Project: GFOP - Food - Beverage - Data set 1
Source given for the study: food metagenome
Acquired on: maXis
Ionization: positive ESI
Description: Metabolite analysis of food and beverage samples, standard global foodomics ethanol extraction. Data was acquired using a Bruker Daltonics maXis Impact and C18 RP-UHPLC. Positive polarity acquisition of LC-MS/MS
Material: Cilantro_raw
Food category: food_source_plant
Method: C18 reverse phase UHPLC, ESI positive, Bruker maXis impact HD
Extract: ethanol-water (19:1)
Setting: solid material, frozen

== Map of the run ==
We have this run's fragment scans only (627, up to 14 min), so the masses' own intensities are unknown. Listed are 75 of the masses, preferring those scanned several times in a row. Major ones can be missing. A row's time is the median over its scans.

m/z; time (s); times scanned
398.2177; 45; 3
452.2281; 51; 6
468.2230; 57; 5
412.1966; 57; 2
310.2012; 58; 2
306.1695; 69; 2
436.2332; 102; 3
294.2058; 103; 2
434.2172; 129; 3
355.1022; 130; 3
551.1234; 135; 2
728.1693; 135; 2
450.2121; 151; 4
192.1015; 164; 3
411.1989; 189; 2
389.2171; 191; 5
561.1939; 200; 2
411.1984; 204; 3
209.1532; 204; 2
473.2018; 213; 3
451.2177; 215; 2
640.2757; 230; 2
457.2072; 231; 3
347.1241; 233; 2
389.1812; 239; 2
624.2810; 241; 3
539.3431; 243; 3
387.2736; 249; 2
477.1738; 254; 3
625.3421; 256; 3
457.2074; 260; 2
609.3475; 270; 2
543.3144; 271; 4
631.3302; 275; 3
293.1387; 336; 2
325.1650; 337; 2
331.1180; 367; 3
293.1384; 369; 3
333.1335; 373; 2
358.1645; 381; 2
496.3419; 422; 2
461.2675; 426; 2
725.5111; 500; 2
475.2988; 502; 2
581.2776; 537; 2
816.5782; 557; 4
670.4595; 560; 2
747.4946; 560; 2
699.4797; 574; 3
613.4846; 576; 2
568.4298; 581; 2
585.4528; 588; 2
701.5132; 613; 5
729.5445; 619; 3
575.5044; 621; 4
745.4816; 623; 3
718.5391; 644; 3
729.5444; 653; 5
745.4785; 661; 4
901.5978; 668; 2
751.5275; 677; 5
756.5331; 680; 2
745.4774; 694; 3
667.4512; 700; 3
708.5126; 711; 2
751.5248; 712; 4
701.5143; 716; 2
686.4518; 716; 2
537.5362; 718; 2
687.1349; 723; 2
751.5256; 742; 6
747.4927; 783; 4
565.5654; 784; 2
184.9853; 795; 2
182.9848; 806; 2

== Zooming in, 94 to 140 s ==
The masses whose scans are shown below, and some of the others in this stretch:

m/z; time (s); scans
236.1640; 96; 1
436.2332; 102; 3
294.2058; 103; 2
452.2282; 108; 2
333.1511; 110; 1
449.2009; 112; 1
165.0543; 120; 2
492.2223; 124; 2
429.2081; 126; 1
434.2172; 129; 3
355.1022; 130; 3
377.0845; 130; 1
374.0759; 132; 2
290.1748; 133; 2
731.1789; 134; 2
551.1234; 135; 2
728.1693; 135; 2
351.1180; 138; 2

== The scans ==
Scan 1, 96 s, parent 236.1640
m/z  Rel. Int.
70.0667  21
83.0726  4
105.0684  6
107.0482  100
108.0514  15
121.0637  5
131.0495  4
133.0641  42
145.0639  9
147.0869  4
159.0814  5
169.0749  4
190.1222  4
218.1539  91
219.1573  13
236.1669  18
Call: Likely formula C14H21NO2 ([M+H]+, ion C14H22NO2+). Confidence 0.96.
Peak formulas, by exact mass:
236.1669 C14H22NO2+ (precursor)
218.1539 C14H20NO+
159.0814 C11H11O+
133.0641 C9H9O+
121.0637 C8H9O+
107.0482 C7H7O+
105.0684 C8H9+

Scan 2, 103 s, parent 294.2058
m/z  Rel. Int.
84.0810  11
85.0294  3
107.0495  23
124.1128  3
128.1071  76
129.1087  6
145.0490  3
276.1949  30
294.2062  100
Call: Likely formula C17H27NO3 ([M+H]+, ion C17H28NO3+). Confidence 0.88.
Peak formulas, by exact mass:
294.2062 C17H28NO3+ (precursor)
276.1949 C17H26NO2+
128.1071 C7H14NO+
124.1128 C8H14N+
107.0495 C7H7O+
84.0810 C5H10N+

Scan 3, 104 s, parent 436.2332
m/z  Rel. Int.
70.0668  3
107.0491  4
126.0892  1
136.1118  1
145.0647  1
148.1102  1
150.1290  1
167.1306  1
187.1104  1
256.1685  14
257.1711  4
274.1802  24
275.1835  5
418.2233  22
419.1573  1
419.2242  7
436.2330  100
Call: Likely formula C23H33NO7 ([M+H]+, ion C23H34NO7+). Confidence 0.89.
Peak formulas, by exact mass:
436.2330 C23H34NO7+ (precursor)
418.2233 C23H32NO6+
274.1802 C17H24NO2+
256.1685 C17H22NO+
107.0491 C7H7O+

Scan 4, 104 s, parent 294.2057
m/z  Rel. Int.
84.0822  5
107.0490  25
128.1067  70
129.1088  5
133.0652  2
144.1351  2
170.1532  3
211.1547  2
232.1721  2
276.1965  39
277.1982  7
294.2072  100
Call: Likely formula C17H27NO3 ([M+H]+, ion C17H28NO3+). Confidence 0.88.
Peak formulas, by exact mass:
294.2072 C17H28NO3+ (precursor)
276.1965 C17H26NO2+
170.1532 C10H20NO+
128.1067 C7H14NO+
107.0490 C7H7O+

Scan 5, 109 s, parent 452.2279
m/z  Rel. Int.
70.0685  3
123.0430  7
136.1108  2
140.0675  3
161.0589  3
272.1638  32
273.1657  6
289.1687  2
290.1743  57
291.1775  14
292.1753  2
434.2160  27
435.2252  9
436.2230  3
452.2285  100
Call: Likely formula C23H33NO8 ([M+H]+, ion C23H34NO8+). Confidence 0.78.
Peak formulas, by exact mass:
452.2285 C23H34NO8+ (precursor)
434.2160 C23H32NO7+
290.1743 C17H24NO3+
272.1638 C17H22NO2+
161.0589 C10H9O2+
123.0430 C7H7O2+

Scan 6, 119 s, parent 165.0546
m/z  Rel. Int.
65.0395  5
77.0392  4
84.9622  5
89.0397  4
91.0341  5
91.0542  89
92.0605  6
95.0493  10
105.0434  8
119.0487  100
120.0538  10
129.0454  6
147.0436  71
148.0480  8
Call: Ion formula C9H9O3+; adduct and structure open. Confidence 1.00. Likely class: Cinnamic acids and derivatives.
Peak formulas, by exact mass:
147.0436 C9H7O2+
119.0487 C8H7O+
95.0493 C6H7O+
91.0542 C7H7+
89.0397 C7H5+
77.0392 C6H5+
65.0395 C5H5+

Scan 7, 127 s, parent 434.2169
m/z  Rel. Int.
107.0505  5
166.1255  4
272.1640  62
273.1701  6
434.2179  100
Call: Likely formula C23H31NO7 ([M+H]+, ion C23H32NO7+). Confidence 0.95.
Peak formulas, by exact mass:
434.2179 C23H32NO7+ (precursor)
272.1640 C17H22NO2+

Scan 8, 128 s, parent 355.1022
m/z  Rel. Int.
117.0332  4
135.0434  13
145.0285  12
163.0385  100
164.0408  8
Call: Level 2: Chlorogenic Acid | C16H18O9 | [M+H]+ | O=C(C=Cc1ccc(O)c(O)c1)OC1CC(O)(C(=O)O)CC(O)C1O The spectrum does not separate it from Cryptochlorogenic acid (O=C(C=Cc1ccc(O)c(O)c1)OC1C(O)CC(O)(C(=O)O)CC1O). Belongs to Organic oxygen compounds > Organooxygen compounds.
Peak formulas, by exact mass:
163.0385 C9H7O3+
145.0285 C9H5O2+
135.0434 C8H7O2+
117.0332 C8H5O+

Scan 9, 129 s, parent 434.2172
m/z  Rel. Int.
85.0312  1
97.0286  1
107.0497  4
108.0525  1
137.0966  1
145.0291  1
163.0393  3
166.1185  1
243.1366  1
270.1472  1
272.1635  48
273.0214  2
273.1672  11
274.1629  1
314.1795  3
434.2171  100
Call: Likely formula C23H31NO7 ([M+H]+, ion C23H32NO7+). Confidence 0.93.
Peak formulas, by exact mass:
434.2171 C23H32NO7+ (precursor)
272.1635 C17H22NO2+
163.0393 C9H7O3+
107.0497 C7H7O+

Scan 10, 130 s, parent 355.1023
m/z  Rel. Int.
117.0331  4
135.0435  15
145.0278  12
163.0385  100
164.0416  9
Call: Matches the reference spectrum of Chlorogenic Acid. Formula C16H18O9, ion [M+H]+, structure O=C(C=Cc1ccc(O)c(O)c1)OC1CC(O)(C(=O)O)CC(O)C1O. The isomer Cryptochlorogenic acid (O=C(C=Cc1ccc(O)c(O)c1)OC1C(O)CC(O)(C(=O)O)CC1O) fits about as well. Compound class: Organooxygen compounds.
Peak formulas, by exact mass:
163.0385 C9H7O3+
145.0278 C9H5O2+
135.0435 C8H7O2+
117.0331 C8H5O+

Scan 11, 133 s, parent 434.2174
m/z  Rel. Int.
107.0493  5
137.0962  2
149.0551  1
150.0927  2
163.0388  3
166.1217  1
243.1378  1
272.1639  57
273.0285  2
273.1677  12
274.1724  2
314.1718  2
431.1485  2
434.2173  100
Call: Likely formula C23H31NO7 ([M+H]+, ion C23H32NO7+). Confidence 0.93.
Peak formulas, by exact mass:
434.2173 C23H32NO7+ (precursor)
272.1639 C17H22NO2+
163.0388 C9H7O3+
107.0493 C7H7O+

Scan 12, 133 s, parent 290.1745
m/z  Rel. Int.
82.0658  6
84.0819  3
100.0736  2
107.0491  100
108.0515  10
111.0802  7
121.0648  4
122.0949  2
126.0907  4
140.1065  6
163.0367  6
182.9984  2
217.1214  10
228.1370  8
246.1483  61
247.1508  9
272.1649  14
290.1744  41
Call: Ion formula C17H24NO3+; adduct and structure open. Confidence 0.99.
Peak formulas, by exact mass:
290.1744 C17H24NO3+ (precursor)
272.1649 C17H22NO2+
246.1483 C15H20NO2+
228.1370 C15H18NO+
217.1214 C14H17O2+
140.1065 C8H14NO+
111.0802 C7H11O+
107.0491 C7H7O+
82.0658 C5H8N+

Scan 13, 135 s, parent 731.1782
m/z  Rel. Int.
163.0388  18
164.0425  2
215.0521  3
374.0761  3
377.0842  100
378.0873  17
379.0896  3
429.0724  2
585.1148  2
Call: Elutes with scan 8, and the two masses fit one molecule, C16H18O9, as [M+H]+ there and [2M+Na]+ here. So this ion is probably C32H36NaO18+.
Peak formulas, by exact mass:
163.0388 C9H7O3+

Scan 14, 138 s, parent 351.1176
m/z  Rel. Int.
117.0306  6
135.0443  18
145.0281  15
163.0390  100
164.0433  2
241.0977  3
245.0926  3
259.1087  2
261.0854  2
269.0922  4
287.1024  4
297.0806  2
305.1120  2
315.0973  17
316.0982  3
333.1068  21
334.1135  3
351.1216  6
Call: Ion C16H19N2O7+; neutral C16H18N2O7, RDBE 9; structure open.
Peak formulas, by exact mass:
351.1216 C16H19N2O7+ (precursor)
333.1068 C16H17N2O6+
315.0973 C16H15N2O5+
287.1024 C15H15N2O4+
163.0390 C9H7O3+
145.0281 C9H5O2+
135.0443 C8H7O2+
117.0306 C3H5N2O3+

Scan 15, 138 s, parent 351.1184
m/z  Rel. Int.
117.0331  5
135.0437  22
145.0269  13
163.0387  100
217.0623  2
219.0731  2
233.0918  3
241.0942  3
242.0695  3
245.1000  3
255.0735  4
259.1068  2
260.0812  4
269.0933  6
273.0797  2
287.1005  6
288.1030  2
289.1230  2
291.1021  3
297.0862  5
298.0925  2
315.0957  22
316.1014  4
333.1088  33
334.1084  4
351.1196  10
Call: Losses from the precursor: H2O to 333.1088, 2 H2O to 315.0957. Formula candidates: C16H19N2O7+, score 0.89. If right, neutral C16H18N2O7, [M+H]+. Assuming C16H19N2O7+: assigned product ions: 333.1088 C16H17N2O6+, 315.0957 C16H15N2O5+, 297.0862 C16H13N2O4+, 287.1005 C15H15N2O4+, 269.0933 C15H13N2O3+, 163.0387 C9H7O3+, 145.0269 C9H5O2+, 135.0437 C8H7O2+, 117.0331 C8H5O+.

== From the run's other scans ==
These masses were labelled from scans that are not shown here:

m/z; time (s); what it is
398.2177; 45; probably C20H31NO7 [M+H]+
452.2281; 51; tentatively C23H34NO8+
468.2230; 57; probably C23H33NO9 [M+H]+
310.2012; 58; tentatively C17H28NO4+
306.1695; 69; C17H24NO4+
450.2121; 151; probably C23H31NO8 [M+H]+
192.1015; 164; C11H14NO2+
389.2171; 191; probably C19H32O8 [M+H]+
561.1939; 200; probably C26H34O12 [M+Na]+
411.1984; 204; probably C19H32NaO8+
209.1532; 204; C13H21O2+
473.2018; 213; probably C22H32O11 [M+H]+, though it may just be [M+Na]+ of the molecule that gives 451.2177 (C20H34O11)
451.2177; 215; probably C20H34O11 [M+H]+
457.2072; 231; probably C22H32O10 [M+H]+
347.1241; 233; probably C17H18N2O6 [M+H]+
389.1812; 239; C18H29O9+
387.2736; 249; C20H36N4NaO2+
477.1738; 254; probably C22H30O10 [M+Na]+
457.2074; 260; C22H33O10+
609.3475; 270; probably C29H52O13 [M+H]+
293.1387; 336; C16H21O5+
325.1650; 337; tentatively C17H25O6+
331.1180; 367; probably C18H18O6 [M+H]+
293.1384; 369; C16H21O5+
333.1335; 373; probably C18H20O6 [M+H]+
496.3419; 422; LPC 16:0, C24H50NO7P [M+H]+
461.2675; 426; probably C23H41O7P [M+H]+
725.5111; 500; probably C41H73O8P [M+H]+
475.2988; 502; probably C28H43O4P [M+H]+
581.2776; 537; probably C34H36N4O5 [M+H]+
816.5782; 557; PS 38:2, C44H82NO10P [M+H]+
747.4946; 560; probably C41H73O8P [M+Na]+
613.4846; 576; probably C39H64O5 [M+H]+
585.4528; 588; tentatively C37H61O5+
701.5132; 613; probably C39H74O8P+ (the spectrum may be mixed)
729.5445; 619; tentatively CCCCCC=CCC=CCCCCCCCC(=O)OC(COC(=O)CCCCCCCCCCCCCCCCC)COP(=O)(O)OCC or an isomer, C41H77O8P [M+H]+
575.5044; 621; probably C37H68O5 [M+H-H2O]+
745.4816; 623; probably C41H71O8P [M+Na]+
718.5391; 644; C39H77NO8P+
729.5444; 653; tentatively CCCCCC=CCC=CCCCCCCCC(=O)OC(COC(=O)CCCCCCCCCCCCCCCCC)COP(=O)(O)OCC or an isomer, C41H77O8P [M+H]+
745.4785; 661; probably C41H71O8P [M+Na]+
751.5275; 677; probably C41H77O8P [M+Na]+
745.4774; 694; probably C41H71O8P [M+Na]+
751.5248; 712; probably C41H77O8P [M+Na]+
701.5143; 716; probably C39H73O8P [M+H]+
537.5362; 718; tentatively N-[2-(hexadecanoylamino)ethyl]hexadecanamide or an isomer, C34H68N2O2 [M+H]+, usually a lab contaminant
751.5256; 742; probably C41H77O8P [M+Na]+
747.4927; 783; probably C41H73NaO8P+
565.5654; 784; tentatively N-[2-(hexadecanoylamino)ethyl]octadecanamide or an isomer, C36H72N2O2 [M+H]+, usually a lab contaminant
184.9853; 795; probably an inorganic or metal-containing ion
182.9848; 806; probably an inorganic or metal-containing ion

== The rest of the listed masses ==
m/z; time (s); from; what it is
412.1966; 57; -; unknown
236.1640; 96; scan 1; probably C14H21NO2 [M+H]+
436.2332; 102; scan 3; probably C23H33NO7 [M+H]+
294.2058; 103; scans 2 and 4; probably C17H27NO3 [M+H]+
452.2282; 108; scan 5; probably C23H33NO8 [M+H]+
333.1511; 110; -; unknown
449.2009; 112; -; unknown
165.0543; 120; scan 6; C9H9O3+
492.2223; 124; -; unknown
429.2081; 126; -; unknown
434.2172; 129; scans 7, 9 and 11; probably C23H31NO7 [M+H]+
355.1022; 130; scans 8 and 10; putatively Chlorogenic Acid or an isomer, C16H18O9 [M+H]+
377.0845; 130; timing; probably [M+Na]+ of the molecule that gives 355.1022 (putatively Chlorogenic Acid or an isomer)
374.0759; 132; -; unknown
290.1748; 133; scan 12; C17H24NO3+
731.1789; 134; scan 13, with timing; probably [2M+Na]+ of the molecule that gives 355.1022 (putatively Chlorogenic Acid or an isomer)
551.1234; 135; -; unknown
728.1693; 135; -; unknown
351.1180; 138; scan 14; C16H19N2O7+
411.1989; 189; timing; probably [M+Na]+ of the molecule that gives 389.2171 (C19H32O8)
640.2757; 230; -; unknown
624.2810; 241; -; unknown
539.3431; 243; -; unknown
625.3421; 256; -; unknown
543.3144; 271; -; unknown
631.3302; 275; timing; probably [M+Na]+ of the molecule that gives 609.3475 (C29H52O13)
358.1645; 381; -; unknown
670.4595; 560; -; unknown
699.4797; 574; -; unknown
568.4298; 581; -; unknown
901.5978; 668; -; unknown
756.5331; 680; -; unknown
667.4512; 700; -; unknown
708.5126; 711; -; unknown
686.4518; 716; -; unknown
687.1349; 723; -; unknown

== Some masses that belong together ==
- At 130 s, 3 masses probably come from one molecule, putatively Chlorogenic Acid or an isomer (C16H18O9): 355.1022 [M+H]+, 377.0845 [M+Na]+ and 731.1789 [2M+Na]+.
- At 191 s, 2 masses probably come from one molecule, C19H32O8: 389.2171 [M+H]+ and 411.1989 [M+Na]+.
- At 270 s, 2 masses probably come from one molecule, C29H52O13: 609.3475 [M+H]+ and 631.3302 [M+Na]+.